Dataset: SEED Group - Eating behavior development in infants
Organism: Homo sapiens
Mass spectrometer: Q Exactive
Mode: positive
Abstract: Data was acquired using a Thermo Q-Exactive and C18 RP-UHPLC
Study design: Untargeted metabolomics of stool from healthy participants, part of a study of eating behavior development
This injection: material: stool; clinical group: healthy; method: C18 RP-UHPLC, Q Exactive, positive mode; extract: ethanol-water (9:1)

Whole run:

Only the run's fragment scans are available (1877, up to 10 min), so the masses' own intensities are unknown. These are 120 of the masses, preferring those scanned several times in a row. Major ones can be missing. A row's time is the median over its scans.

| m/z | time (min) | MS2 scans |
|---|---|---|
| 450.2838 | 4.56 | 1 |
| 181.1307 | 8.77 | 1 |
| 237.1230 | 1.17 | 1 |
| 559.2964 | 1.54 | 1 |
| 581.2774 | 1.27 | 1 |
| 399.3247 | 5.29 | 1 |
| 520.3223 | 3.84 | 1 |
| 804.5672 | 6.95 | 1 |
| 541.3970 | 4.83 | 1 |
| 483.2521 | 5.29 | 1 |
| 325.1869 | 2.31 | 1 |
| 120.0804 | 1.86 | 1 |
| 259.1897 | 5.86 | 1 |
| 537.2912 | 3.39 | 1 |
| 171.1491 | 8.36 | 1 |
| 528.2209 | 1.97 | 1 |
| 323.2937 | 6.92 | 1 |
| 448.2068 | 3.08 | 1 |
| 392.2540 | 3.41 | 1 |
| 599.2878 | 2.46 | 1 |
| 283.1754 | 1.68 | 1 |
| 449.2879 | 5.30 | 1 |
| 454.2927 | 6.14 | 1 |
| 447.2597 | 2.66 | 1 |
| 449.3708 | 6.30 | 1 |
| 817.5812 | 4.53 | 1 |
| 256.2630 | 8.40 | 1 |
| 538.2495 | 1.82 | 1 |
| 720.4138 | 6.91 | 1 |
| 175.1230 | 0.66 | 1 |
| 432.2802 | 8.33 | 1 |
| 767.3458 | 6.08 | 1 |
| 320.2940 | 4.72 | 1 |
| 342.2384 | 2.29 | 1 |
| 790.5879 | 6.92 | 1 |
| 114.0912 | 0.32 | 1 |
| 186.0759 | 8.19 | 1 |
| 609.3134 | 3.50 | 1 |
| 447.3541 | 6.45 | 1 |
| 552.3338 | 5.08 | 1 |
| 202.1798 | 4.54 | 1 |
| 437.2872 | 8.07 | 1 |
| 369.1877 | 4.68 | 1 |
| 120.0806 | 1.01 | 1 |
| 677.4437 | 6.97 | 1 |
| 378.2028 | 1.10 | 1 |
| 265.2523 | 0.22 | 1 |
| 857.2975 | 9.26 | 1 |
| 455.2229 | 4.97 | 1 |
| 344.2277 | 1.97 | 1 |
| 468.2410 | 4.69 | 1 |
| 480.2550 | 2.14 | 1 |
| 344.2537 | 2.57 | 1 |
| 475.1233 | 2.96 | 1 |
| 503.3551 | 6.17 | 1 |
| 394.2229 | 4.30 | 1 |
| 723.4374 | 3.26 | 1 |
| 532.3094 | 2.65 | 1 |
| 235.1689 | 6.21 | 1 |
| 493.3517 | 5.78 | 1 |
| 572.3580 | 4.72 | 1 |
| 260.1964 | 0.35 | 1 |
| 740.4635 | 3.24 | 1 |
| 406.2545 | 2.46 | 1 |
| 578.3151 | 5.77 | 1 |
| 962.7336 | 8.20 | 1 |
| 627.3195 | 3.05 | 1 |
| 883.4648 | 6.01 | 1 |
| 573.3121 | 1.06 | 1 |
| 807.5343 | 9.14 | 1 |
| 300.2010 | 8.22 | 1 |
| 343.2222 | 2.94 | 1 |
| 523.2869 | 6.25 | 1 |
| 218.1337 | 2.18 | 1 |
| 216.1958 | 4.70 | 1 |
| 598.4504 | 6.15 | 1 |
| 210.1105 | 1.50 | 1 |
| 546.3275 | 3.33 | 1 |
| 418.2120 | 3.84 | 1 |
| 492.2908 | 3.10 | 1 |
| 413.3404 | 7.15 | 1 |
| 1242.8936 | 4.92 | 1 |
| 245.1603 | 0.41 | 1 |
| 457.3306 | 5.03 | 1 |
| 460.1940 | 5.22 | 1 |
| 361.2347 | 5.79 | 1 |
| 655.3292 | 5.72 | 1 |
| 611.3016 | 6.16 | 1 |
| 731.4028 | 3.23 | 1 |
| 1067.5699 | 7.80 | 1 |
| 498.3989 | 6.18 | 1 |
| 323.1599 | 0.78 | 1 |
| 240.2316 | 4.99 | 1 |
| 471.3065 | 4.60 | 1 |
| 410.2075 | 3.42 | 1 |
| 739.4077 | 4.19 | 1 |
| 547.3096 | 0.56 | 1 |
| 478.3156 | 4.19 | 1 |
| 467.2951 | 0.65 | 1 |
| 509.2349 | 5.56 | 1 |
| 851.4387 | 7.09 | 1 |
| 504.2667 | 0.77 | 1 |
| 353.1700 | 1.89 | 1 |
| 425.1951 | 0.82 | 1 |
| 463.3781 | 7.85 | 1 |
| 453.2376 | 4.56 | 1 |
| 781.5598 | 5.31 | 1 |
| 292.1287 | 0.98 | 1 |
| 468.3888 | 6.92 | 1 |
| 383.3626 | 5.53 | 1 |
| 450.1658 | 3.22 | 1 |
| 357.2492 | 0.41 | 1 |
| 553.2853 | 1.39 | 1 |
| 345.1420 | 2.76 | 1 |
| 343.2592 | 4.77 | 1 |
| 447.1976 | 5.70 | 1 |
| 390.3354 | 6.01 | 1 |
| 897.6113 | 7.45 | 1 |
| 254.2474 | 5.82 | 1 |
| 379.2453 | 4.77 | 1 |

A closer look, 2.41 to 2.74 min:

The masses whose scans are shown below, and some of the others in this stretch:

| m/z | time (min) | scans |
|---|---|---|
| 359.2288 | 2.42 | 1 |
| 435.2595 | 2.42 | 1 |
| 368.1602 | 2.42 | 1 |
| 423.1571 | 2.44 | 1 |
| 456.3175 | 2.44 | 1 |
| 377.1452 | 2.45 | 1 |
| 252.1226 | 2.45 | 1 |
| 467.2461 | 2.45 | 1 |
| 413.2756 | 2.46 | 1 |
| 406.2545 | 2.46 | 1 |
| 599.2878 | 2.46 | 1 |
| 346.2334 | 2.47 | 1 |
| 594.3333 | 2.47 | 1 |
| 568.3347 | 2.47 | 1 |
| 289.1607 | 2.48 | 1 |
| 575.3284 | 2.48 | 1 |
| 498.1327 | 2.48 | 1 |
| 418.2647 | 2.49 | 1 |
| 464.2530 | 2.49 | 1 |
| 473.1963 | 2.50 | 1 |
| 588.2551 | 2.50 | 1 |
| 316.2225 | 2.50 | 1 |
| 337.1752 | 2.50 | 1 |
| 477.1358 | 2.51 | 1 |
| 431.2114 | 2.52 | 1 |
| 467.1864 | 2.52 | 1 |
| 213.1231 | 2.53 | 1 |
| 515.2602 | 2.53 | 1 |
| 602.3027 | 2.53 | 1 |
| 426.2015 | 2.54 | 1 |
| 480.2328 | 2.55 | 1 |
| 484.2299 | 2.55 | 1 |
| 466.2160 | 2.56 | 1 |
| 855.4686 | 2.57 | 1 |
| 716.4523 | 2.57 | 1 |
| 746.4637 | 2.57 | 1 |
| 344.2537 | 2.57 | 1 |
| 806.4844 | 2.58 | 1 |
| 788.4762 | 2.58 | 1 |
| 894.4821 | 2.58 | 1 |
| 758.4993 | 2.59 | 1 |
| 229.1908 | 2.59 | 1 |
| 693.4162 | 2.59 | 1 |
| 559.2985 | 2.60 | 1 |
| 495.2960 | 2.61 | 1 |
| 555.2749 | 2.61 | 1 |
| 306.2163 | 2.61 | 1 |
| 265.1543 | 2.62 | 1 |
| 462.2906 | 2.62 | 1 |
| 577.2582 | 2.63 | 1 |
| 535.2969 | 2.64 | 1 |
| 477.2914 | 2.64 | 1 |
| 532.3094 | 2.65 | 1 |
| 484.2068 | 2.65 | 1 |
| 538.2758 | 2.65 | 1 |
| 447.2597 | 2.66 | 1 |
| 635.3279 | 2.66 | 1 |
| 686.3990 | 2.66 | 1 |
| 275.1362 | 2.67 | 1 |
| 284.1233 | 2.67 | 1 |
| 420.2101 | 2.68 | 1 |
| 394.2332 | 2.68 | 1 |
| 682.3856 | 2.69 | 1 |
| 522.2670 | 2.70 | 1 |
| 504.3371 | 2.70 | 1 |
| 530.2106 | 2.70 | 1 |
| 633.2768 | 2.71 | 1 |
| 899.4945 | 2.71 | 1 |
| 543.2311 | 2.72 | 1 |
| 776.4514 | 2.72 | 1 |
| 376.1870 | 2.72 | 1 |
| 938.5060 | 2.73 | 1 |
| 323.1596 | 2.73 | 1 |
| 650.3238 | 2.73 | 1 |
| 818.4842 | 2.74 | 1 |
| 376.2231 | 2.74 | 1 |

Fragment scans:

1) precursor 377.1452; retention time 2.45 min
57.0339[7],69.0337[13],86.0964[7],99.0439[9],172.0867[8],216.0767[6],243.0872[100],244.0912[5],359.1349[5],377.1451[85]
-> Putatively Riboflavin (C17H20N4O6, [M+H]+): Cc1cc2nc3c(O)nc(=O)nc-3n(CC(O)C(O)C(O)CO)c2cc1C. Compound class: Organoheterocyclic compounds > Pteridines and derivatives.
Peaks:
  377.1451 C17H21N4O6+ (precursor)
  359.1349 C17H19N4O5+
  216.0767 C11H10N3O2+
  172.0867 C10H10N3+
  99.0439 C5H7O2+
  69.0337 C4H5O+
  57.0339 C3H5O+

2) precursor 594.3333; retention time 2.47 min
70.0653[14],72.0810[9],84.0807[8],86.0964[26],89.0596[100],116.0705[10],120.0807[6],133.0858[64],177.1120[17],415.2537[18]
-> Composition C24H52NO15+; not identified further. Confidence 0.99. Likely class: Organooxygen compounds.
Peaks:
  415.2537 C18H39O10+
  177.1120 C8H17O4+
  133.0858 C6H13O3+
  89.0596 C4H9O2+

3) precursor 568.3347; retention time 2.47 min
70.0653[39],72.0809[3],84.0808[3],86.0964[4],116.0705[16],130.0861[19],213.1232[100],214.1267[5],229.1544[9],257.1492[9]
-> By mass alone: 130.0861 C6H12NO2+, 116.0705 C5H10NO2+, 70.0653 C4H8N+. Commonly read as 70.0653 (proline immonium), though other structures fit.

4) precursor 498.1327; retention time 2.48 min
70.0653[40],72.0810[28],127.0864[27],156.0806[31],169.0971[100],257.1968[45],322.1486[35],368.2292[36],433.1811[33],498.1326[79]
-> By mass alone: 169.0971 C8H13N2O2+, 156.0806 C11H10N+, 127.0864 C6H11N2O+, 72.0810 C4H10N+, 70.0653 C4H8N+. Commonly read as 70.0653 (proline immonium), though other structures fit.

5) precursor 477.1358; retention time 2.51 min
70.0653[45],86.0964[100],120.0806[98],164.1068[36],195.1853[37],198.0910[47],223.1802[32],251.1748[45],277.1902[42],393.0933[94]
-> Candidate ion formulas, none certain: C18H25N2O13+ 0.11. By mass alone: 164.1068 C10H14NO+, 120.0806 C8H10N+, 86.0964 C5H12N+, 70.0653 C4H8N+. Commonly read as 120.0806 (phenylalanine immonium), 86.0964 (leucine or isoleucine immonium), 70.0653 (proline immonium), though other structures fit.

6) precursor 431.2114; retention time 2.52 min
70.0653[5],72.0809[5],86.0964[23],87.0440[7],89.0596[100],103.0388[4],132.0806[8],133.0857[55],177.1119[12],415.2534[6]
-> By mass alone: 132.0806 C9H10N+, 89.0596 C4H9O2+, 87.0440 C4H7O2+, 86.0964 C5H12N+. Commonly read as 89.0596 (polyethylene glycol unit), 86.0964 (leucine or isoleucine immonium), though other structures fit.

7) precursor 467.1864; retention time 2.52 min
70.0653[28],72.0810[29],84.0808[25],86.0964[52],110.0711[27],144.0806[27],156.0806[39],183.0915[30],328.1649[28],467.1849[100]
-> By mass alone: 156.0806 C11H10N+, 144.0806 C10H10N+, 110.0711 C5H8N3+, 86.0964 C5H12N+, 84.0808 C5H10N+, 72.0810 C4H10N+, 70.0653 C4H8N+. Commonly read as 110.0711 (histidine immonium), 84.0808 (lysine or pipecolate immonium), 70.0653 (proline immonium), though other structures fit.

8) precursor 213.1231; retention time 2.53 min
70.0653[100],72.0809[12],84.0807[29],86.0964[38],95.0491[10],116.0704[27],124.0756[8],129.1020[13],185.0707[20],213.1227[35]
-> Composition C10H17N2O3+; not identified further. Confidence 0.99.
Peaks:
  213.1227 C10H17N2O3+ (precursor)
  129.1020 C6H13N2O+
  124.0756 C7H10NO+
  116.0704 C5H10NO2+
  95.0491 C6H7O+
  86.0964 C5H12N+
  84.0807 C5H10N+
  72.0809 C4H10N+
  70.0653 C4H8N+

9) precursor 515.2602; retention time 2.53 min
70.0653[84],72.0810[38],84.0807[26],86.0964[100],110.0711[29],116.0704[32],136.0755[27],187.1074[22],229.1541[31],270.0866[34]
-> Best ion formula, uncertain: C25H35N6O6+. Confidence 0.53.
Peaks:
  270.0866 C14H12N3O3+
  229.1541 C11H21N2O3+
  187.1074 C8H15N2O3+
  136.0755 C8H10NO+
  116.0704 C5H10NO2+
  110.0711 C5H8N3+
  86.0964 C5H12N+
  84.0807 C5H10N+
  72.0810 C4H10N+
  70.0653 C4H8N+

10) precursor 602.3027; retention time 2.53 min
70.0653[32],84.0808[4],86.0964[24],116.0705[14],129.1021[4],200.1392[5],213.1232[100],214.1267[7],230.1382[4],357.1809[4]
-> By mass alone: 116.0705 C5H10NO2+, 86.0964 C5H12N+, 70.0653 C4H8N+. Commonly read as 86.0964 (leucine or isoleucine immonium), 70.0653 (proline immonium), though other structures fit.

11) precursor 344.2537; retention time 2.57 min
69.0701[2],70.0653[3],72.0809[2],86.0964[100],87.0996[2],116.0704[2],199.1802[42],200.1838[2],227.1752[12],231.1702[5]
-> Ion C17H34N3O4+, likely [M+H]+ of C17H33N3O4; structure open. Confidence 1.00.
Peaks:
  231.1702 C11H23N2O3+
  227.1752 C12H23N2O2+
  199.1802 C11H23N2O+
  86.0964 C5H12N+
Possible structures for C17H33N3O4 [M+H]+ (probability):
  Ile-Ile-Val, CCC(C)C(N)C(=O)NC(C(=O)NC(C(=O)O)C(C)C)C(C)CC 0.18
  Leu-Ile-Val, CCC(C)C(NC(=O)C(N)CC(C)C)C(=O)NC(C(=O)O)C(C)C 0.07
  Ile-Leu-Val, CCC(C)C(N)C(=O)NC(CC(C)C)C(=O)NC(C(=O)O)C(C)C 0.07
  Leu-Leu-Val, CC(C)CC(N)C(=O)NC(CC(C)C)C(=O)NC(C(=O)O)C(C)C 0.05
  something else 0.63

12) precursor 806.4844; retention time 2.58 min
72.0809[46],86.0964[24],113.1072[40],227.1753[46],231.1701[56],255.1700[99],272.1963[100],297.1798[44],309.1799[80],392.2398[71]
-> By mass alone: 113.1072 C6H13N2+, 86.0964 C5H12N+, 72.0809 C4H10N+. Commonly read as 86.0964 (leucine or isoleucine immonium), though other structures fit.

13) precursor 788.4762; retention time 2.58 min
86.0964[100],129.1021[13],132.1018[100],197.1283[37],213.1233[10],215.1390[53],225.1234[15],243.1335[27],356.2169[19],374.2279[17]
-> By mass alone: 132.1018 C6H14NO2+, 129.1021 C6H13N2O+, 86.0964 C5H12N+. Commonly read as 86.0964 (leucine or isoleucine immonium), though other structures fit.

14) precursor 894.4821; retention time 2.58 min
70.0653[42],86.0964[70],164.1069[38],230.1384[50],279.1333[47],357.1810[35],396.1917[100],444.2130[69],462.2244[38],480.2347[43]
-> By mass alone: 164.1069 C10H14NO+, 86.0964 C5H12N+, 70.0653 C4H8N+. Commonly read as 86.0964 (leucine or isoleucine immonium), 70.0653 (proline immonium), though other structures fit.

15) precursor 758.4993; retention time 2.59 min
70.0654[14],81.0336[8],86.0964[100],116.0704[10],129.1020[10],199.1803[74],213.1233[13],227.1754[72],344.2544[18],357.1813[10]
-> By mass alone: 116.0704 C5H10NO2+, 86.0964 C5H12N+, 81.0336 C5H5O+, 70.0654 C4H8N+. Commonly read as 86.0964 (leucine or isoleucine immonium), though other structures fit.

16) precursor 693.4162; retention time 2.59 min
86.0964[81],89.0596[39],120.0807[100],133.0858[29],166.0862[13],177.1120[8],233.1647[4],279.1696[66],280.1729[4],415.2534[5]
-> Candidate ion formulas, none certain: C33H61N2O13+ 0.23. By mass alone: 133.0858 C6H13O3+, 120.0807 C8H10N+, 89.0596 C4H9O2+, 86.0964 C5H12N+. Commonly read as 133.0858 (polyethylene glycol unit), 120.0807 (phenylalanine immonium), 89.0596 (polyethylene glycol unit), though other structures fit.

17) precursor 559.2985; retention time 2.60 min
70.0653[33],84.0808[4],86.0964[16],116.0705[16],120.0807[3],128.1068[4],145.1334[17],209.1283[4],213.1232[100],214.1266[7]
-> By mass alone: 145.1334 C7H17N2O+, 116.0705 C5H10NO2+, 86.0964 C5H12N+, 70.0653 C4H8N+. Commonly read as 86.0964 (leucine or isoleucine immonium), 70.0653 (proline immonium), though other structures fit.

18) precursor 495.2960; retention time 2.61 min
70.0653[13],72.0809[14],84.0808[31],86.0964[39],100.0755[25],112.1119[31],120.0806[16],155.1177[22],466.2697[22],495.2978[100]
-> Ion C28H39N4O4+, likely [M+H]+ of C28H38N4O4; structure open. Confidence 0.82.
Peaks:
  495.2978 C28H39N4O4+ (precursor)
  466.2697 C27H36N3O4+
  155.1177 C8H15N2O+
  120.0806 C8H10N+
  112.1119 C7H14N+
  100.0755 C5H10NO+
  86.0964 C5H12N+
  84.0808 C5H10N+
  72.0809 C4H10N+
  70.0653 C4H8N+
Possible structures for C28H38N4O4 [M+H]+ (probability):
  O=C1CC2NCCCNCCCCN(CCCN1)C(=O)CCc1ccc(O)c(c1)Oc1ccc2cc1 (in silico) 0.17
  something else 0.83

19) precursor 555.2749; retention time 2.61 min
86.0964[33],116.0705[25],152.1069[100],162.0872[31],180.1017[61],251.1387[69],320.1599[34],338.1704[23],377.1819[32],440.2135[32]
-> Best ion formula, uncertain: C24H39N6O9+. The call may need more than this one scan. Confidence 0.60.
Peaks:
  440.2135 C19H30N5O7+
  338.1704 C16H24N3O5+
  320.1599 C16H22N3O4+
  251.1387 C13H19N2O3+
  180.1017 C10H14NO2+
  162.0872 C5H12N3O3+
  152.1069 C9H14NO+
  116.0705 C5H10NO2+
  86.0964 C5H12N+

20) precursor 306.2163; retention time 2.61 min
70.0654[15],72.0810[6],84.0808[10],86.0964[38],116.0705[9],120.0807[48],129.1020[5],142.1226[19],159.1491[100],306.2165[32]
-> Candidate ion formulas, none certain: C17H28N3O2+ 0.81. The first would be C17H27N3O2 as [M+H]+. If C17H28N3O2+: assigned ions: 159.1491 C8H19N2O+, 142.1226 C8H16NO+, 129.1020 C6H13N2O+, 120.0807 C8H10N+, 116.0705 C5H10NO2+, 86.0964 C5H12N+, 84.0808 C5H10N+, 72.0810 C4H10N+, 70.0654 C4H8N+.

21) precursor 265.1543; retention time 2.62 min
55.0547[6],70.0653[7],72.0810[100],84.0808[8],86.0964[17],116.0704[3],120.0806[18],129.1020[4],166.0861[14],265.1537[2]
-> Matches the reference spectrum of Valylphenylalanine. Formula C14H20N2O3, ion [M+H]+, structure CC(C)C(N)C(=O)NC(Cc1ccccc1)C(=O)O. No standard was run, so an isomer is possible.
Peaks:
  265.1537 C14H21N2O3+ (precursor)
  166.0861 C9H12NO2+
  120.0806 C8H10N+ phenylalanine immonium
  116.0704 C5H10NO2+
  86.0964 C5H12N+
  84.0808 C5H10N+
  72.0810 C4H10N+ valine immonium
  70.0653 C4H8N+
  55.0547 C4H7+

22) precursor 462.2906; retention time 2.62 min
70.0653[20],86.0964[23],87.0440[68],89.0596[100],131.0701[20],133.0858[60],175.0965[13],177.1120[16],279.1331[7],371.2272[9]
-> Composition C19H44NO11+; not identified further. Confidence 0.96.
Peaks:
  371.2272 C16H35O9+
  177.1120 C8H17O4+
  175.0965 C8H15O4+
  133.0858 C6H13O3+
  131.0701 C6H11O3+
  89.0596 C4H9O2+
  87.0440 C4H7O2+

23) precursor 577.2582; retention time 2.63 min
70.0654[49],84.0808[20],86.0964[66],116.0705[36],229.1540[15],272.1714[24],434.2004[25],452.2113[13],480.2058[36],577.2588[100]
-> By mass alone: 116.0705 C5H10NO2+, 86.0964 C5H12N+, 84.0808 C5H10N+, 70.0654 C4H8N+. Commonly read as 86.0964 (leucine or isoleucine immonium), 84.0808 (lysine or pipecolate immonium), 70.0654 (proline immonium), though other structures fit.

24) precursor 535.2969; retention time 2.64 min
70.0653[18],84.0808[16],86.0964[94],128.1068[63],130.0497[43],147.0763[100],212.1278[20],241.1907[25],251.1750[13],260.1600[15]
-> Ion C23H43N4O10+, likely [M+H]+ of C23H42N4O10; structure open. Confidence 0.92. Likely class: Carboxylic acids and derivatives. This scan alone may not settle the call.
Peaks:
  260.1600 C11H22N3O4+
  251.1750 C14H23N2O2+
  241.1907 C13H25N2O2+
  212.1278 C11H18NO3+
  147.0763 C5H11N2O3+
  130.0497 C5H8NO3+
  128.1068 C7H14NO+
  86.0964 C5H12N+
  84.0808 C5H10N+
  70.0653 C4H8N+

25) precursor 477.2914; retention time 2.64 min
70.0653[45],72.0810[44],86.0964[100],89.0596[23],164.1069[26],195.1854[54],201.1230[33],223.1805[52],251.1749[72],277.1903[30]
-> By mass alone: 164.1069 C10H14NO+, 89.0596 C4H9O2+, 86.0964 C5H12N+, 72.0810 C4H10N+, 70.0653 C4H8N+. Commonly read as 89.0596 (polyethylene glycol unit), 86.0964 (leucine or isoleucine immonium), 70.0653 (proline immonium), though other structures fit.

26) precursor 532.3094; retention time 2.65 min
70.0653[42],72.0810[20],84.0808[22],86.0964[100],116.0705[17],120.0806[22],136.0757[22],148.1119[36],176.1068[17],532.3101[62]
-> Best ion formula, uncertain: C25H43N5NaO6+. Confidence 0.76.
Peaks:
  532.3101 C25H43N5NaO6+ (precursor)
  176.1068 C11H14NO+
  148.1119 C10H14N+
  136.0757 C8H10NO+
  120.0806 C8H10N+
  116.0705 C5H10NO2+
  86.0964 C5H12N+
  84.0808 C5H10N+
  72.0810 C4H10N+
  70.0653 C4H8N+

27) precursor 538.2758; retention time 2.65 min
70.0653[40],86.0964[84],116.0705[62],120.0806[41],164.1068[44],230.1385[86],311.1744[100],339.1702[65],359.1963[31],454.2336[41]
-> Ion C26H40N3O9+, likely [M+H]+ of C26H39N3O9; structure open. Confidence 0.74.
Peaks:
  454.2336 C25H32N3O5+
  359.1963 C20H27N2O4+
  311.1744 C19H23N2O2+
  230.1385 C11H20NO4+
  164.1068 C10H14NO+
  120.0806 C8H10N+
  116.0705 C5H10NO2+
  86.0964 C5H12N+
  70.0653 C4H8N+
Possible structures for C26H39N3O9 [M+H]+ (probability):
  CC(C)CC(NCC(=O)C(O)C(O)C(O)CO)C(=O)NC(Cc1ccccc1)C(=O)N1CCCC1C(=O)O (in silico) 0.10
  something else 0.90

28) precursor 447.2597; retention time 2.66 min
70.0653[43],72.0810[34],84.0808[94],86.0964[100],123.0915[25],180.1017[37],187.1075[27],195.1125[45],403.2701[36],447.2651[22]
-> Best ion formula, uncertain: C23H35N4O5+. The call may need more than this one scan. Confidence 0.52.
Peaks:
  447.2651 C23H35N4O5+ (precursor)
  403.2701 C22H35N4O3+
  195.1125 C10H15N2O2+
  187.1075 C8H15N2O3+
  180.1017 C10H14NO2+
  123.0915 C7H11N2+
  86.0964 C5H12N+
  84.0808 C5H10N+
  72.0810 C4H10N+
  70.0653 C4H8N+

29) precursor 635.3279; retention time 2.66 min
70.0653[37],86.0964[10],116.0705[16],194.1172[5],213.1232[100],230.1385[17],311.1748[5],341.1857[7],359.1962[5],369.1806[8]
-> Ion C31H47N4O10+, likely [M+H]+ of C31H46N4O10; structure open. Confidence 0.83.
Peaks:
  369.1806 C21H25N2O4+
  359.1962 C20H27N2O4+
  341.1857 C20H25N2O3+
  311.1748 C19H23N2O2+
  230.1385 C11H20NO4+
  213.1232 C10H17N2O3+
  194.1172 C11H16NO2+
  116.0705 C5H10NO2+
  86.0964 C5H12N+
  70.0653 C4H8N+
Possible structures for C31H46N4O10 [M+H]+ (probability):
  CC(C)CC(NCC(=O)C(O)C(O)C(O)CO)C(=O)NC(Cc1ccccc1)C(=O)N1CCCC1C(=O)N1CCCC1C(=O)O (in silico) 0.11
  something else 0.89

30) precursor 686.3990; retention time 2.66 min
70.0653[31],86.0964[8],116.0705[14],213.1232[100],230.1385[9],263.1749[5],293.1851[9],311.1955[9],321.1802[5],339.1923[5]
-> By mass alone: 116.0705 C5H10NO2+, 86.0964 C5H12N+, 70.0653 C4H8N+. Commonly read as 70.0653 (proline immonium), though other structures fit.

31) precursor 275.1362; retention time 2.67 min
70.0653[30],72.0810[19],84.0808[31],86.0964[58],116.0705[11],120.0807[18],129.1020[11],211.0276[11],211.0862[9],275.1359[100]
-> Candidate ion formulas, none certain: C8H24N2O6P+ 0.27. By mass alone: 120.0807 C8H10N+, 116.0705 C5H10NO2+, 86.0964 C5H12N+, 84.0808 C5H10N+, 72.0810 C4H10N+, 70.0653 C4H8N+. Commonly read as 120.0807 (phenylalanine immonium), 86.0964 (leucine or isoleucine immonium), 84.0808 (lysine or pipecolate immonium), though other structures fit.

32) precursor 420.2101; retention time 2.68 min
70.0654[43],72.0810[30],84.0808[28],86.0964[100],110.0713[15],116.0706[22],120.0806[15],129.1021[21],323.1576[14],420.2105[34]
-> By mass alone: 129.1021 C6H13N2O+, 120.0806 C8H10N+, 116.0706 C5H10NO2+, 110.0713 C5H8N3+, 86.0964 C5H12N+, 84.0808 C5H10N+, 72.0810 C4H10N+, 70.0654 C4H8N+. Commonly read as 86.0964 (leucine or isoleucine immonium), 84.0808 (lysine or pipecolate immonium), 70.0654 (proline immonium), though other structures fit.

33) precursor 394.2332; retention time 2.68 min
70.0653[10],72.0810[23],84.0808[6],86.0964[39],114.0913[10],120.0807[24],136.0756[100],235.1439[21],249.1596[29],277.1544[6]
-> Ion C20H32N3O5+, likely [M+H]+ of C20H31N3O5; structure open. Confidence 0.99.
Peaks:
  277.1544 C15H21N2O3+
  249.1596 C14H21N2O2+
  235.1439 C13H19N2O2+
  136.0756 C8H10NO+
  120.0807 C8H10N+
  114.0913 C6H12NO+
  86.0964 C5H12N+
  84.0808 C5H10N+
  72.0810 C4H10N+
  70.0653 C4H8N+
Possible structures for C20H31N3O5 [M+H]+ (probability):
  Tyr-Val-Leu, CC(C)CC(NC(=O)C(NC(=O)C(N)Cc1ccc(O)cc1)C(C)C)C(=O)O 0.07
  Val-Tyr-Ile, CCC(C)C(NC(=O)C(Cc1ccc(O)cc1)NC(=O)C(N)C(C)C)C(=O)O 0.03
  something else 0.90

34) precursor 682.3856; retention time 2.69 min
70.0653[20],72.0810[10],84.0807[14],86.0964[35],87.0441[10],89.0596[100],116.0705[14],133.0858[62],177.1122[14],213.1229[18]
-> Best ion formula, uncertain: C28H60NO17+. This scan alone may not settle the call. Confidence 0.86.
Peaks:
  177.1122 C8H17O4+
  133.0858 C6H13O3+
  89.0596 C4H9O2+
  87.0441 C4H7O2+

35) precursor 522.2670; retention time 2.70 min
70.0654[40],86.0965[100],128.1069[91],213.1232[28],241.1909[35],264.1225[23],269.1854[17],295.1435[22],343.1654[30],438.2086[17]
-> Ion C22H40N3O11+, likely [M+H]+ of C22H39N3O11; structure open. Confidence 0.84.
Peaks:
  438.2086 C17H32N3O10+
  343.1654 C19H23N2O4+
  269.1854 C14H25N2O3+
  264.1225 C14H18NO4+
  241.1909 C13H25N2O2+
  213.1232 C10H17N2O3+
  128.1069 C7H14NO+
  86.0965 C5H12N+
  70.0654 C4H8N+

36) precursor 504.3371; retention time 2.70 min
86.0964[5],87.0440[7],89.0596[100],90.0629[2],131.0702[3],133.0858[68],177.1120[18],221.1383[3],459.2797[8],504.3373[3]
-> Tentatively CCOCCOCCOCCOCCOCCOCCOCCOCCOCCOCCO (C22H46O11, [M+NH4]+). Confidence 0.64. Likely class: Organooxygen compounds.
Peaks:
  504.3373 C22H50NO11+ (precursor)
  459.2797 C20H43O11+
  177.1120 C8H17O4+
  133.0858 C6H13O3+
  89.0596 C4H9O2+
  87.0440 C4H7O2+
Possible structures for C22H46O11 [M+NH4]+ (probability):
  CCOCCOCCOCCOCCOCCOCCOCCOCCOCCOCCO 0.64
  OCCOCCOCCOCCOCCCCOCCOCCOCCOCCOCCO 0.03
  something else 0.33

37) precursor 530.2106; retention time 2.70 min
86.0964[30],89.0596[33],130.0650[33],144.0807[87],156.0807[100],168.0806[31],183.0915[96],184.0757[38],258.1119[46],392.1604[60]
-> By mass alone: 156.0807 C11H10N+, 144.0807 C10H10N+, 130.0650 C9H8N+, 89.0596 C4H9O2+, 86.0964 C5H12N+. Commonly read as 130.0650 (indole methylene), 89.0596 (polyethylene glycol unit), though other structures fit.

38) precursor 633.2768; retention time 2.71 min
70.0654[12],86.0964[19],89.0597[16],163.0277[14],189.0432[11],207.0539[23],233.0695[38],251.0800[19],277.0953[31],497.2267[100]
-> By mass alone: 89.0597 C4H9O2+, 86.0964 C5H12N+, 70.0654 C4H8N+. Commonly read as 89.0597 (polyethylene glycol unit), 86.0964 (leucine or isoleucine immonium), though other structures fit.

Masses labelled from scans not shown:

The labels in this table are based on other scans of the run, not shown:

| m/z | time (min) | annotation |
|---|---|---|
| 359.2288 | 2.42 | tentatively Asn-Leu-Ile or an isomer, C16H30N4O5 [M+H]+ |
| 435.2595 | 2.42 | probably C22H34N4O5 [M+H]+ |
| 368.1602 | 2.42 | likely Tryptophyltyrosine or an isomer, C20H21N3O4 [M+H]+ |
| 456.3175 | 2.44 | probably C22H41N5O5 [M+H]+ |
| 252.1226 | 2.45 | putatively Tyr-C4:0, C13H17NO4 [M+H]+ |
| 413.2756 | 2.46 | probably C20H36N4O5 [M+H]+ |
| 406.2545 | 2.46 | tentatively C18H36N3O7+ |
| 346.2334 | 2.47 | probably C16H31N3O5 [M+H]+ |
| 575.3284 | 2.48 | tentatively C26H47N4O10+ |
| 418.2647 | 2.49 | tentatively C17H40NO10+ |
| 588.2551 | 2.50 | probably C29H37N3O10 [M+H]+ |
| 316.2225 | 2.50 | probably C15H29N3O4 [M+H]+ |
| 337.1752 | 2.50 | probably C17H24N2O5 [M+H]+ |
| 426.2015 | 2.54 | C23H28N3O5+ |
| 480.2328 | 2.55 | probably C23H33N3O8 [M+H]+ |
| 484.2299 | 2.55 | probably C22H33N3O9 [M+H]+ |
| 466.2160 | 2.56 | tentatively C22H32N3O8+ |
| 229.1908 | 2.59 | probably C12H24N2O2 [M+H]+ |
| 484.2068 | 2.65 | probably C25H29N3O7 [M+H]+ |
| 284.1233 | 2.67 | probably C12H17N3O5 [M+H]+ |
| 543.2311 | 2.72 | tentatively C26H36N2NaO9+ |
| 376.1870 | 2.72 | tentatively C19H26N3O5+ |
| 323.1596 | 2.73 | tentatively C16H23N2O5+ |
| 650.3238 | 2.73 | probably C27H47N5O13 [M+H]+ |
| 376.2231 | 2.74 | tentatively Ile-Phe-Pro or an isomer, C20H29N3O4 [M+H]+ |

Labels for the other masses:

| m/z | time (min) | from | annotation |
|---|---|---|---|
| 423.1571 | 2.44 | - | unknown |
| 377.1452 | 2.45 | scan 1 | putatively Riboflavin, C17H20N4O6 [M+H]+ |
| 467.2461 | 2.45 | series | likely an ethoxylated polymer, in a series 44.026 Da apart in neutral mass |
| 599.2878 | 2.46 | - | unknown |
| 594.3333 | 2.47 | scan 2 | C24H52NO15+ |
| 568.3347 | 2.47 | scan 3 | unknown |
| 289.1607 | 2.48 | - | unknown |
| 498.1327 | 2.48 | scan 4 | unknown |
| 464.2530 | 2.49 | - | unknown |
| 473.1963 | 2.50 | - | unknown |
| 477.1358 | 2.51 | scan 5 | unknown |
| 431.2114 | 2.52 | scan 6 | unknown |
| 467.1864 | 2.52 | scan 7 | unknown |
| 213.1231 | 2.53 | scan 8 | C10H17N2O3+ |
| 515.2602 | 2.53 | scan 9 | tentatively C25H35N6O6+ |
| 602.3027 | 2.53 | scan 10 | unknown |
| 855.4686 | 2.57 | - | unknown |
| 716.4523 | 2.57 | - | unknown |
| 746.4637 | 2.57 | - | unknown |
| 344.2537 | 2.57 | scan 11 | probably C17H33N3O4 [M+H]+ |
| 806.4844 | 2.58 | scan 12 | unknown |
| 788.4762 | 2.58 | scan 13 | unknown |
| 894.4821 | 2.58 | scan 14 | unknown |
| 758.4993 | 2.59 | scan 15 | unknown |
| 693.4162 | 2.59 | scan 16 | unknown |
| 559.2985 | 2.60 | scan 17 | unknown |
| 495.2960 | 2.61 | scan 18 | probably C28H38N4O4 [M+H]+ |
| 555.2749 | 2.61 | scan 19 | tentatively C24H39N6O9+ |
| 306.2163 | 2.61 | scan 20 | unknown |
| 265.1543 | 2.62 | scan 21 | putatively Valylphenylalanine, C14H20N2O3 [M+H]+ |
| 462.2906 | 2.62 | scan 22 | C19H44NO11+ |
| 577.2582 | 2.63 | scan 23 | unknown |
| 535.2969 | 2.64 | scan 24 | probably C23H42N4O10 [M+H]+ |
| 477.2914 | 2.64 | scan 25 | unknown |
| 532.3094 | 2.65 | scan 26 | tentatively C25H43N5NaO6+ |
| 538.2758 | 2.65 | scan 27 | probably C26H39N3O9 [M+H]+ |
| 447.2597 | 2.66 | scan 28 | tentatively C23H35N4O5+ |
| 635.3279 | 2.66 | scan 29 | probably C31H46N4O10 [M+H]+ |
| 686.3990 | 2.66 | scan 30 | unknown |
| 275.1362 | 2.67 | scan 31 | unknown |
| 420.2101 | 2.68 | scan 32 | unknown |
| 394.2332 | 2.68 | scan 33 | probably C20H31N3O5 [M+H]+ |
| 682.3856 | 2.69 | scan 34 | tentatively C28H60NO17+ |
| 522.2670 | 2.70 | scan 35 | probably C22H39N3O11 [M+H]+ |
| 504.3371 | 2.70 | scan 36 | tentatively CCOCCOCCOCCOCCOCCOCCOCCOCCOCCOCCO, C22H46O11 [M+NH4]+, usually a lab contaminant |
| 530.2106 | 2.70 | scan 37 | unknown |
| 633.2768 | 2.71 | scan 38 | unknown |
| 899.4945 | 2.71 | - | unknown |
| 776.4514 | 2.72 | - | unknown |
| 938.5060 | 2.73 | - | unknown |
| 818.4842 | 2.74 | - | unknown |